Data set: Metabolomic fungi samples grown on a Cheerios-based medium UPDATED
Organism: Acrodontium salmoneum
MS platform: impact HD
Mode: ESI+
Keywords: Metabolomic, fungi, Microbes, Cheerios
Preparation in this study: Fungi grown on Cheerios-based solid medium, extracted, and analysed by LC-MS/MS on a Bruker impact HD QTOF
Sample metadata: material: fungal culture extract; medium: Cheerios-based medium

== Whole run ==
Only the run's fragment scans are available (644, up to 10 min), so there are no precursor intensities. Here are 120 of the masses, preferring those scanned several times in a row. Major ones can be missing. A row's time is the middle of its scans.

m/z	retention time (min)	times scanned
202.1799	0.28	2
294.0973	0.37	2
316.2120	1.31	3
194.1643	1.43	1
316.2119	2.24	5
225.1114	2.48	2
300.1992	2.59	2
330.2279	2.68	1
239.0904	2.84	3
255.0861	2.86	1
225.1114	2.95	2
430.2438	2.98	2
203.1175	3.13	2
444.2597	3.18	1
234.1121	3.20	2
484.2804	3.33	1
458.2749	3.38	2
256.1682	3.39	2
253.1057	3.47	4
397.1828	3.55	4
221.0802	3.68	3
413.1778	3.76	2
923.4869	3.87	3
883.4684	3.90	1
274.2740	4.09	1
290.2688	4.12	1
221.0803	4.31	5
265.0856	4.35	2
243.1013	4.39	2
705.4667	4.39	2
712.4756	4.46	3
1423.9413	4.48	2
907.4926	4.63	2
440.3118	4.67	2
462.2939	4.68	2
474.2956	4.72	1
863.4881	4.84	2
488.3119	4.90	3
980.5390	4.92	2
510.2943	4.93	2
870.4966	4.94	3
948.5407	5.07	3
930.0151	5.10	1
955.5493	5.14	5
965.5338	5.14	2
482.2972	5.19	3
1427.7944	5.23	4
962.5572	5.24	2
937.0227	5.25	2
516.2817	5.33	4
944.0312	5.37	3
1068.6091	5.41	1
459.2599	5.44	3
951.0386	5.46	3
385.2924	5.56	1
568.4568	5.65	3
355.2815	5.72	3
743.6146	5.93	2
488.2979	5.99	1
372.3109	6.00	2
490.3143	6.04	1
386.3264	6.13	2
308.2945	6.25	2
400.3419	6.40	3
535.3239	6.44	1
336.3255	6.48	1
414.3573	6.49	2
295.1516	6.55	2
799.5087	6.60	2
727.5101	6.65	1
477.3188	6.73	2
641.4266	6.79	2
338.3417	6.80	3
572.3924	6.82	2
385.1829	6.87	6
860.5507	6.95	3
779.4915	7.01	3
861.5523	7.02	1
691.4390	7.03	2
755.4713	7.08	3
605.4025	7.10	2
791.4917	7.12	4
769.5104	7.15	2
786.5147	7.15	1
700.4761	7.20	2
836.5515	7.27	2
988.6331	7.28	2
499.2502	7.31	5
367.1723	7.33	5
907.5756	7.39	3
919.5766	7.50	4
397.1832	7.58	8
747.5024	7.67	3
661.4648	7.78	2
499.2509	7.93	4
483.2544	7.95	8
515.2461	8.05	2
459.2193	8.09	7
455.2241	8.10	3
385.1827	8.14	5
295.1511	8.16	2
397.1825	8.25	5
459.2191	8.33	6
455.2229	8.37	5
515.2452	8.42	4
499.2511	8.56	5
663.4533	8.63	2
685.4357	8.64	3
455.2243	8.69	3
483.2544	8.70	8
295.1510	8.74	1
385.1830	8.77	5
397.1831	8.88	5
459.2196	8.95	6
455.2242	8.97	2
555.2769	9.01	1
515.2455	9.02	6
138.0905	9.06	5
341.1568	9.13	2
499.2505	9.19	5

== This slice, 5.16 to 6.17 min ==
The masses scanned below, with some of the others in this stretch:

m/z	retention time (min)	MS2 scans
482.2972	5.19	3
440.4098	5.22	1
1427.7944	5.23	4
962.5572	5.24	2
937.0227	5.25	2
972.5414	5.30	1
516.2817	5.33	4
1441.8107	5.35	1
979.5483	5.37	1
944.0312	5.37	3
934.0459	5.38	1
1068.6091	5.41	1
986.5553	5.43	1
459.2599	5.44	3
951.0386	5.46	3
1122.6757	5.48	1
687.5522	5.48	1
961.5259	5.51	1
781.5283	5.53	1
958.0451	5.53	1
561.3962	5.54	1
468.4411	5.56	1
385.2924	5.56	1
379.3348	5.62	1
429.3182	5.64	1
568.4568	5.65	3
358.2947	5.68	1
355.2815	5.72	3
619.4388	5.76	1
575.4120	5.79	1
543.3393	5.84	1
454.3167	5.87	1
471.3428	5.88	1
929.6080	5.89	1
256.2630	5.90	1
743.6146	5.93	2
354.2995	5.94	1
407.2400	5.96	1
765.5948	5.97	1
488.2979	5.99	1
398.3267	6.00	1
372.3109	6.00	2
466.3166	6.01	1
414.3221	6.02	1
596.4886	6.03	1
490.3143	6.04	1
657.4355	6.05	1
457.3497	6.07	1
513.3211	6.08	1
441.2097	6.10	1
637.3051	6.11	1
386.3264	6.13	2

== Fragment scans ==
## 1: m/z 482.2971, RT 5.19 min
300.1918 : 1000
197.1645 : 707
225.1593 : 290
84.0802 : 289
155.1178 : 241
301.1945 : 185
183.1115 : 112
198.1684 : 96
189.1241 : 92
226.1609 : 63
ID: C23H40N5O6+; most likely C23H39N5O6 as [M+H]+. No structure assigned.
Fragment ions: 225.1593: C12H21N2O2+ | 197.1645: C11H21N2O+ | 183.1115: C9H15N2O2+ | 155.1178: C8H15N2O+ | 84.0802: C5H10N+

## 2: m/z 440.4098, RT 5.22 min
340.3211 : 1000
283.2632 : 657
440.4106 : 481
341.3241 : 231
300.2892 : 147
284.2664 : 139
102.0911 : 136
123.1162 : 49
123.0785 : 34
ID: Tentative composition C27H54NO3+. This scan alone may not settle the call.

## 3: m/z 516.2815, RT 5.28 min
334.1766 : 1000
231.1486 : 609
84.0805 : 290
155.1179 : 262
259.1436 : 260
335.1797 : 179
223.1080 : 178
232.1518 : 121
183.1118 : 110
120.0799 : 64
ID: C26H38N5O6+; most likely C26H37N5O6 as [M+H]+. No structure assigned.
Fragment ions: 259.1436: C15H19N2O2+ | 231.1486: C14H19N2O+ | 183.1118: C9H15N2O2+ | 155.1179: C8H15N2O+ | 120.0799: C8H10N+ | 84.0805: C5H10N+

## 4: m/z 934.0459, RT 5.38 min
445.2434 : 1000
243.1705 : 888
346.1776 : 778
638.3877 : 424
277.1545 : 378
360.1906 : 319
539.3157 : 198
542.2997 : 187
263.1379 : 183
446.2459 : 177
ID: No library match. No formula scored well.

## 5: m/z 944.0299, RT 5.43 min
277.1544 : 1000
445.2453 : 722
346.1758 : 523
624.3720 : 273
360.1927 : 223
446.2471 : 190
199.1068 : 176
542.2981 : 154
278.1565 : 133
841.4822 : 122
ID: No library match. No formula scored well.

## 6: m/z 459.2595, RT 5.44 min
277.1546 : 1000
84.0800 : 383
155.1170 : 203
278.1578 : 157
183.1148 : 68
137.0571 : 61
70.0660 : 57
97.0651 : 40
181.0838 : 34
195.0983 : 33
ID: C24H35N4O5+; most likely C24H34N4O5 as [M+H]+. No structure assigned.

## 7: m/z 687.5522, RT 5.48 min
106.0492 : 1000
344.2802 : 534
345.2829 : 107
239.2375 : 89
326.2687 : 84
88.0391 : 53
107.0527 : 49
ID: Possibly a dimer of the ion at 344.2802. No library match. No formula scored well. Low-mass fragments fit 106.0492 C3H8NO3+, 88.0391 C3H6NO2+.

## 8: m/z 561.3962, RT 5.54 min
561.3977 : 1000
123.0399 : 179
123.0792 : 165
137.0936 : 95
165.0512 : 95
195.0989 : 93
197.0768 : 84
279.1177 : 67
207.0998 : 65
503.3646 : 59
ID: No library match. No formula scored well.

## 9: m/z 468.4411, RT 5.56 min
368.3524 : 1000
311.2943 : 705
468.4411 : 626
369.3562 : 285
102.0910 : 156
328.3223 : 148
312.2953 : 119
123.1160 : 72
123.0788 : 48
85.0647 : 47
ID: Tentative composition C29H58NO3+. This scan alone may not settle the call.

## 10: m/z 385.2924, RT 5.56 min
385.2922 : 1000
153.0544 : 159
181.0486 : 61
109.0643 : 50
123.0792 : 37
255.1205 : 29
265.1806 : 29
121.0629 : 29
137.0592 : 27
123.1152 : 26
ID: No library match. No formula scored well. Low-mass fragments fit 153.0544 C8H9O3+, 137.0592 C8H9O2+, 109.0643 C7H9O+.

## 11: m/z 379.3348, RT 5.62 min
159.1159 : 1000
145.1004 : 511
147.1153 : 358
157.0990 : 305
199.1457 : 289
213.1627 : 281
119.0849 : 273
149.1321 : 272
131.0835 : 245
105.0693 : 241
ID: Tentative composition C28H43+.
Fragment ions: 213.1627: C16H21+ | 159.1159: C12H15+ | 149.1321: C11H17+ | 147.1153: C11H15+ | 145.1004: C11H13+ | 119.0849: C9H11+ | 105.0693: C8H9+

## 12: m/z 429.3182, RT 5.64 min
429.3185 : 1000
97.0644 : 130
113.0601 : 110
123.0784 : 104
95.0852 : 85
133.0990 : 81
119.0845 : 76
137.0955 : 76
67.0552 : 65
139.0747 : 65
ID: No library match. No formula scored well. Low-mass fragments fit 137.0955 C9H13O+, 119.0845 C9H11+, 97.0644 C6H9O+, 95.0852 C7H11+.

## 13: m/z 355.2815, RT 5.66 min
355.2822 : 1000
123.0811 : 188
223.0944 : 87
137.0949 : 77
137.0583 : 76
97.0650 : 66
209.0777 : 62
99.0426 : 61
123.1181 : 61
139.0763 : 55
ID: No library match. No formula scored well.

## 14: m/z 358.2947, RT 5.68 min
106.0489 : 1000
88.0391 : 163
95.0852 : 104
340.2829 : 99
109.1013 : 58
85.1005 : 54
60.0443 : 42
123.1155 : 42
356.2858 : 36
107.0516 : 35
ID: Ion formula C20H40NO4+; adduct and structure open. Likely class: Carboxylic acids and derivatives.
Fragment ions: 340.2829: C20H38NO3+ loss of H2O | 123.1155: C9H15+ | 109.1013: C8H13+ | 106.0489: C3H8NO3+ | 95.0852: C7H11+ | 88.0391: C3H6NO2+ | 85.1005: C6H13+ | 60.0443: C2H6NO+

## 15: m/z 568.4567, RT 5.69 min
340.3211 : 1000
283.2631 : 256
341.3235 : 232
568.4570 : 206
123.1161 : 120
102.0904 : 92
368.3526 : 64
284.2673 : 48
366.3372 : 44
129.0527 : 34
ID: Tentative composition C33H62NO6+. This scan alone may not settle the call.

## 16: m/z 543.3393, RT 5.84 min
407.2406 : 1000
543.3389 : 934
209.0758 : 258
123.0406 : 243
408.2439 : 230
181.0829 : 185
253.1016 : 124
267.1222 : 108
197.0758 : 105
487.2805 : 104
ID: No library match. No formula scored well.

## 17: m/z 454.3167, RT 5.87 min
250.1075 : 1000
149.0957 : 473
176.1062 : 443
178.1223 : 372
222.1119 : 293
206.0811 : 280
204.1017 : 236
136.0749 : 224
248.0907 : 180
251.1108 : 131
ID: Tentative composition C25H44NO6+. This ion alone may not settle the call.
Fragment ions: 248.0907: C13H14NO4+ | 222.1119: C12H16NO3+ | 204.1017: C12H14NO2+ | 178.1223: C11H16NO+ | 176.1062: C11H14NO+ | 149.0957: C10H13O+ | 136.0749: C8H10NO+

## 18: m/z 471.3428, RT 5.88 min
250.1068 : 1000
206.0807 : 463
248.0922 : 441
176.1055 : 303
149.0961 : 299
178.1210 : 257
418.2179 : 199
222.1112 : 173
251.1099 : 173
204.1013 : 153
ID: Tentative composition C25H47N2O6+. This ion alone may not settle the call.
Fragment ions: 250.1068: C13H16NO4+ | 222.1112: C12H16NO3+ | 206.0807: C11H12NO3+ | 204.1013: C12H14NO2+ | 178.1210: C11H16NO+ | 176.1055: C11H14NO+ | 149.0961: C10H13O+

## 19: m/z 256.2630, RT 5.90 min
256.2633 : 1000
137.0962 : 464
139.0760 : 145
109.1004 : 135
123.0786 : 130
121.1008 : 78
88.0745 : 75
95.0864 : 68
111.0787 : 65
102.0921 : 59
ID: Ion formula C16H34NO+; adduct and structure open. This scan alone may not settle the call.

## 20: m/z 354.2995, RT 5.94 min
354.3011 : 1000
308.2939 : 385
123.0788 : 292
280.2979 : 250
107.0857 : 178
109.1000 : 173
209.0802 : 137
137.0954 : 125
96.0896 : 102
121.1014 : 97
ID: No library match. No formula scored well. Mass differences fit C2H2O3 to 280.2979. Low-mass fragments fit 137.0954 C9H13O+, 109.1000 C8H13+, 107.0857 C8H11+.

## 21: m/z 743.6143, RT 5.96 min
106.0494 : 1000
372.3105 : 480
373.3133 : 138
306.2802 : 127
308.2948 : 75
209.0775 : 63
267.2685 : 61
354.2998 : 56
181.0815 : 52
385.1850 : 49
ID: C42H83N2O8+; most likely C21H41NO4 as [2M+H]+. No structure assigned. This ion alone may not settle the call.
Fragment ions: 385.1850: C19H29O8+ | 372.3105: C24H40N2O+• | 354.2998: C21H40NO3+ | 181.0815: C5H13N2O5+ | 106.0494: C3H8NO3+

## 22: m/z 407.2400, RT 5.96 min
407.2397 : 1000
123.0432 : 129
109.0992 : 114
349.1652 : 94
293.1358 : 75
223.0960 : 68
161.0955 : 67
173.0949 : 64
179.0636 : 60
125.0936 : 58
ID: Tentative composition C21H36NaO6+.

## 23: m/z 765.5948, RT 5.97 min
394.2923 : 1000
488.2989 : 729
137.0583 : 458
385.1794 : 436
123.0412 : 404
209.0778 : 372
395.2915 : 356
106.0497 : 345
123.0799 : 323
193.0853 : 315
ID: Appears at about the same time as scan 21, and together they fit one molecule, C21H41NO4, as [2M+H]+ there and [2M+Na]+ here. Without that clue: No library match. No formula scored well. Low-mass fragments fit 106.0497 C3H8NO3+.

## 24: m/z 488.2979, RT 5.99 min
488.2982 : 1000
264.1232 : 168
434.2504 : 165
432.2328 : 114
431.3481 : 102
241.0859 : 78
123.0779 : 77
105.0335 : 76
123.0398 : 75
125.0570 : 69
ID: Tentative composition C26H43NNaO6+.

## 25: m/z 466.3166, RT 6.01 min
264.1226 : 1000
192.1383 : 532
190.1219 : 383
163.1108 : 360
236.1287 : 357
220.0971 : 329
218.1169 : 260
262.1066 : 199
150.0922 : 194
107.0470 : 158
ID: Tentative composition C26H44NO6+.
Fragment ions: 264.1226: C14H18NO4+ | 218.1169: C13H16NO2+ | 190.1219: C12H16NO+ | 163.1108: C11H15O+

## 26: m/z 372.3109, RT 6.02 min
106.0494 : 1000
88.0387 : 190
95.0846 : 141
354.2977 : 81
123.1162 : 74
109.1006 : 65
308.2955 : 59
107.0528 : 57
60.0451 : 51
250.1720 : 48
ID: Appears at about the same time as scan 21, and the two masses fit one molecule, C21H41NO4, as [2M+H]+ there and [M+H]+ here. [M+H]+ of C21H41NO4. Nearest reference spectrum Ser-C18:0, C(CO)(NC(=O)CCCCCCCCCCCCCCCCC)C(=O)O; the fit is partial, so an isomer is as likely. Branching and double-bond position are not determined by this spectrum.
Fragment ions: 354.2977: C21H40NO3+ loss of H2O | 123.1162: C9H15+ | 109.1006: C8H13+ | 106.0494: C3H8NO3+ | 95.0846: C7H11+ | 88.0387: C3H6NO2+

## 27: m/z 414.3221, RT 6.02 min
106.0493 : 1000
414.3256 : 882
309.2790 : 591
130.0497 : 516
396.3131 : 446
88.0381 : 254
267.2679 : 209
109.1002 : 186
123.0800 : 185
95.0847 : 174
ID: Tentative composition C23H44NO5+.
Fragment ions: 267.2679: C18H35O+ | 130.0497: C5H8NO3+ | 109.1002: C8H13+ | 106.0493: C3H8NO3+ | 95.0847: C7H11+ | 88.0381: C3H6NO2+

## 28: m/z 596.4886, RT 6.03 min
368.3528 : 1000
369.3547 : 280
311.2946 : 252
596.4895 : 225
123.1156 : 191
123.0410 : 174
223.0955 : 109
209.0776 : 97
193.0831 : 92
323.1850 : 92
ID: Ion formula C35H66NO6+; adduct and structure open. This scan alone may not settle the call.

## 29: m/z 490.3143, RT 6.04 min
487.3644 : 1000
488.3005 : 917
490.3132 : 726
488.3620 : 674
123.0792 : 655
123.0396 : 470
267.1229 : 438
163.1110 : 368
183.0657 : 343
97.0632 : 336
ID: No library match. No formula scored well. Low-mass fragments fit 163.1110 C11H15O+.

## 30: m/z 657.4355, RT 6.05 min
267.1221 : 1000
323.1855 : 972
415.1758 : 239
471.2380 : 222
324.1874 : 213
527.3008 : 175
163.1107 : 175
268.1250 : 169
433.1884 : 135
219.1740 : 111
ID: Tentative composition C39H61O8+. This scan alone may not settle the call.

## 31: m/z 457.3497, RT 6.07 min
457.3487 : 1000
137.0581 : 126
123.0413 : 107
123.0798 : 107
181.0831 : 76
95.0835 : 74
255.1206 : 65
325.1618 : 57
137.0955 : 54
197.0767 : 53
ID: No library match. No formula scored well. Low-mass fragments fit 137.0955 C9H13O+.

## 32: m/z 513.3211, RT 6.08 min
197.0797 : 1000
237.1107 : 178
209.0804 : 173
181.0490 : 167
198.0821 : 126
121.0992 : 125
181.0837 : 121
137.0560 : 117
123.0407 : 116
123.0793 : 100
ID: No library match. No formula scored well.

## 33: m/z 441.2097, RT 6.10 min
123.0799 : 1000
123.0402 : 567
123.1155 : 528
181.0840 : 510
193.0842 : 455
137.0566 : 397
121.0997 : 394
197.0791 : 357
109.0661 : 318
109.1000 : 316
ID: C20H34NaO9+; most likely C20H34O9 as [M+Na]+. No structure assigned. This scan alone may not settle the call.
Fragment ions: 197.0791: C10H13O4+ | 193.0842: C11H13O3+ | 181.0840: C10H13O3+ | 137.0566: C6H10NaO2+ | 123.1155: C9H15+ | 121.0997: C9H13+ | 109.1000: C8H13+

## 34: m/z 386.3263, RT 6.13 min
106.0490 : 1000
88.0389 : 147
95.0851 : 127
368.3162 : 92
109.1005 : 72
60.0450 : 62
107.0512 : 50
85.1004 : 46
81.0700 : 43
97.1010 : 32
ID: Ion formula C22H44NO4+; adduct and structure open. Likely class: Carboxylic acids and derivatives.
Fragment ions: 109.1005: C8H13+ | 106.0490: C3H8NO3+ | 95.0851: C7H11+ | 88.0389: C3H6NO2+ | 85.1004: C6H13+ | 81.0700: C6H9+ | 60.0450: C2H6NO+

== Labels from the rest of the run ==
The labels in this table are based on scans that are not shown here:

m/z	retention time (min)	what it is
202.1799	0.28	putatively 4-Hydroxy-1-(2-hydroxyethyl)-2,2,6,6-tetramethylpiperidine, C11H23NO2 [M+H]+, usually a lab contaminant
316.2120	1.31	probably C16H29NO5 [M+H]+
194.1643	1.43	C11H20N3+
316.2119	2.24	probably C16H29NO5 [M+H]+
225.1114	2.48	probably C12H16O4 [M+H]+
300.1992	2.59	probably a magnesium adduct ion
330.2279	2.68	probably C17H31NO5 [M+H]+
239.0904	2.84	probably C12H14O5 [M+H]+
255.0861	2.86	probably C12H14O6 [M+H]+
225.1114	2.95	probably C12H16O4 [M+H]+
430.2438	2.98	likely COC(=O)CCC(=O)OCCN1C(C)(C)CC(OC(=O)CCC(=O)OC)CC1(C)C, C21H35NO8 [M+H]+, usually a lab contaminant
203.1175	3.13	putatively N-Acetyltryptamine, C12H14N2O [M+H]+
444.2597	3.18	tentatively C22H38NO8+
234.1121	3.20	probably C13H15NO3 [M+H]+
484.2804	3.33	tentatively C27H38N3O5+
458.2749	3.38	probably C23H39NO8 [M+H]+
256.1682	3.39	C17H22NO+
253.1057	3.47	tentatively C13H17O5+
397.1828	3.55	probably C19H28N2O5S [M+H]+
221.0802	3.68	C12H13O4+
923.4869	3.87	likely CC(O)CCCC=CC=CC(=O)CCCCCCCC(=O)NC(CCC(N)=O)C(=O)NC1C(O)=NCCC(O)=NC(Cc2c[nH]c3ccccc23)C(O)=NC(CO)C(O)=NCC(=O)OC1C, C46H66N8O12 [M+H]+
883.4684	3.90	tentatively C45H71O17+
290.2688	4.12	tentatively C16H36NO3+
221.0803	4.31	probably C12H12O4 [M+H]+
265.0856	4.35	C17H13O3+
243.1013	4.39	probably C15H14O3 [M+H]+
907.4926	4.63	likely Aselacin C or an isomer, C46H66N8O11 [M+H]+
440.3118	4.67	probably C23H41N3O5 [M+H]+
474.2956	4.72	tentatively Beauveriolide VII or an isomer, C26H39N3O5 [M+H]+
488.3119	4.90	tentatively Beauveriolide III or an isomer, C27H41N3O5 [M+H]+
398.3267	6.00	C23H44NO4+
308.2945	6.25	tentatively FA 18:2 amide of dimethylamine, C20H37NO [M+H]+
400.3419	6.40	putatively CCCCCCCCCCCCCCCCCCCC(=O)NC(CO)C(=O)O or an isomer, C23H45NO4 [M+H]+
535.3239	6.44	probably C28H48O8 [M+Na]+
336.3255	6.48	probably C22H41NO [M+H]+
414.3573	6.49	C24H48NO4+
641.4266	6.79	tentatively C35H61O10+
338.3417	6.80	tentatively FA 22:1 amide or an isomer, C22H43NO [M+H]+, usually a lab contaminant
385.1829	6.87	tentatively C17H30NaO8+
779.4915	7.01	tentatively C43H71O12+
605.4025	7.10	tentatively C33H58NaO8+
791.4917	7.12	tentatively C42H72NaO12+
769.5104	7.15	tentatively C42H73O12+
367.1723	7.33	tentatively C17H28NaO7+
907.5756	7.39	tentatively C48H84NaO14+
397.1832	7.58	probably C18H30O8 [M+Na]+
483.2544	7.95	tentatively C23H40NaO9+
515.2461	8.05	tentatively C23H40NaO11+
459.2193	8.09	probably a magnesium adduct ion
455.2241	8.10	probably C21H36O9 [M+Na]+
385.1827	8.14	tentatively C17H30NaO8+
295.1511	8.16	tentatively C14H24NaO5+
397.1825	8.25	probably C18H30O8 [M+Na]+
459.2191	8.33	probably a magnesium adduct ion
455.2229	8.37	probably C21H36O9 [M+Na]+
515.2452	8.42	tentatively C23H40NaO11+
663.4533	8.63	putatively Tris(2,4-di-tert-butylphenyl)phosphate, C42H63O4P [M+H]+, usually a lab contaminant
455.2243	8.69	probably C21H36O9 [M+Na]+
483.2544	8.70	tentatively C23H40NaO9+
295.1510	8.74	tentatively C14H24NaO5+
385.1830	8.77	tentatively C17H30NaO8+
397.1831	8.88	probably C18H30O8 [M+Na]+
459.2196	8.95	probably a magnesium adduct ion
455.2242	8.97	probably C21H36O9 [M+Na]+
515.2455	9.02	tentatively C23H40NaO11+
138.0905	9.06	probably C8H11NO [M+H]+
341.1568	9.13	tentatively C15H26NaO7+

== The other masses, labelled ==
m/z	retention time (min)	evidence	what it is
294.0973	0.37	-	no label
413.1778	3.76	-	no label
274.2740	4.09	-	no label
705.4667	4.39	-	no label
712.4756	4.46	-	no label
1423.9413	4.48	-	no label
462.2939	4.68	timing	probably [M+Na]+ of the molecule that gives 440.3118 (C23H41N3O5)
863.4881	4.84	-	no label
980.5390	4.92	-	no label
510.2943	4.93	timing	probably [M+Na]+ of the molecule that gives 488.3119 (tentatively Beauveriolide III or an isomer)
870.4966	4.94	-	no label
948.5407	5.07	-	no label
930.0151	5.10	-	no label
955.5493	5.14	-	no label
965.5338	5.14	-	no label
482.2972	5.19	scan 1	probably C23H39N5O6 [M+H]+
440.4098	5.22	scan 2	tentatively C27H54NO3+
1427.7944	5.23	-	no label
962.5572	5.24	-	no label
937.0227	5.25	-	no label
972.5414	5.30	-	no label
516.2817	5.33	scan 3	probably C26H37N5O6 [M+H]+
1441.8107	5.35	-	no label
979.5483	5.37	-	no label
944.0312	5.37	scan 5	no label
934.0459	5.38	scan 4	no label
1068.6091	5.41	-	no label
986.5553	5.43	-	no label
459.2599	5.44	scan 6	probably C24H34N4O5 [M+H]+
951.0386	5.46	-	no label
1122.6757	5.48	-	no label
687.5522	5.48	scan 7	no label
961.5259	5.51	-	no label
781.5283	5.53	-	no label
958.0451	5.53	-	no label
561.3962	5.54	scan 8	no label
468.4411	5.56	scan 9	tentatively C29H58NO3+
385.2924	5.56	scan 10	no label
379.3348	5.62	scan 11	tentatively C28H43+
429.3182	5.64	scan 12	no label
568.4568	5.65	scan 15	tentatively C33H62NO6+
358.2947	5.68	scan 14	C20H40NO4+
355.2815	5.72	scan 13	no label
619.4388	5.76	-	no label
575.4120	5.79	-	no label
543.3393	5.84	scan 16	no label
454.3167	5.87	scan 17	tentatively C25H44NO6+
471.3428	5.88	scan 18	tentatively C25H47N2O6+
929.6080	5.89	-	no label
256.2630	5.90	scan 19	probably C16H34NO+
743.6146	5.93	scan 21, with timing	probably [2M+H]+ of the molecule that gives 372.3109 (tentatively Ser-C18:0 or an isomer)
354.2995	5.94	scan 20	no label
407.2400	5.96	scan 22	tentatively C21H36NaO6+
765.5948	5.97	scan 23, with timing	probably [2M+Na]+ of the molecule that gives 372.3109 (tentatively Ser-C18:0 or an isomer)
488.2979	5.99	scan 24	tentatively C26H43NNaO6+
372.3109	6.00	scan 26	tentatively Ser-C18:0 or an isomer, C21H41NO4 [M+H]+
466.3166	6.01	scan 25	tentatively C26H44NO6+
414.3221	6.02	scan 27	tentatively C23H44NO5+
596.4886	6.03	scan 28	probably C35H66NO6+
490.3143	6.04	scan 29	no label
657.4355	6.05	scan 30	tentatively C39H61O8+
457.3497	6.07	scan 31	no label
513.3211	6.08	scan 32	no label
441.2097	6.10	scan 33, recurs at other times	probably C20H34O9 [M+Na]+ (perhaps background, or a peak's tail)
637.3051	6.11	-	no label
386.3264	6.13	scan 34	C22H44NO4+
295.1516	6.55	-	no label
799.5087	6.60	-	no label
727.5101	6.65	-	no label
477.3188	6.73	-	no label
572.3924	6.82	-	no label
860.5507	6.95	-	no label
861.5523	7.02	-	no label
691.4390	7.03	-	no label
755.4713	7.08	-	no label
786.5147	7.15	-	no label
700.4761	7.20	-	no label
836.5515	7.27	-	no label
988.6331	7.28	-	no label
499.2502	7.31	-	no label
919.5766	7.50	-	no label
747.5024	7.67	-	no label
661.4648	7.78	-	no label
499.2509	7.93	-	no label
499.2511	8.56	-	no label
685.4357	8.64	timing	probably [M+Na]+ of the molecule that gives 663.4533 (putatively Tris(2,4-di-tert-butylphenyl)phosphate), usually a lab contaminant
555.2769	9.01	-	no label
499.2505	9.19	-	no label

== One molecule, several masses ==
- At 4.67 min, 2 masses probably come from one molecule, C23H41N3O5: 440.3118 [M+H]+ and 462.2939 [M+Na]+.
- At 4.90 min, 2 masses probably come from one molecule, tentatively Beauveriolide III or an isomer (C27H41N3O5): 488.3119 [M+H]+ and 510.2943 [M+Na]+.
- At 6.00 min, 3 masses probably come from one molecule, tentatively Ser-C18:0 or an isomer (C21H41NO4): 372.3109 [M+H]+, 743.6146 [2M+H]+ and 765.5948 [2M+Na]+.
- At 8.63 min, 2 masses probably come from one molecule, putatively Tris(2,4-di-tert-butylphenyl)phosphate (C42H63O4P), usually a lab contaminant: 663.4533 [M+H]+ and 685.4357 [M+Na]+.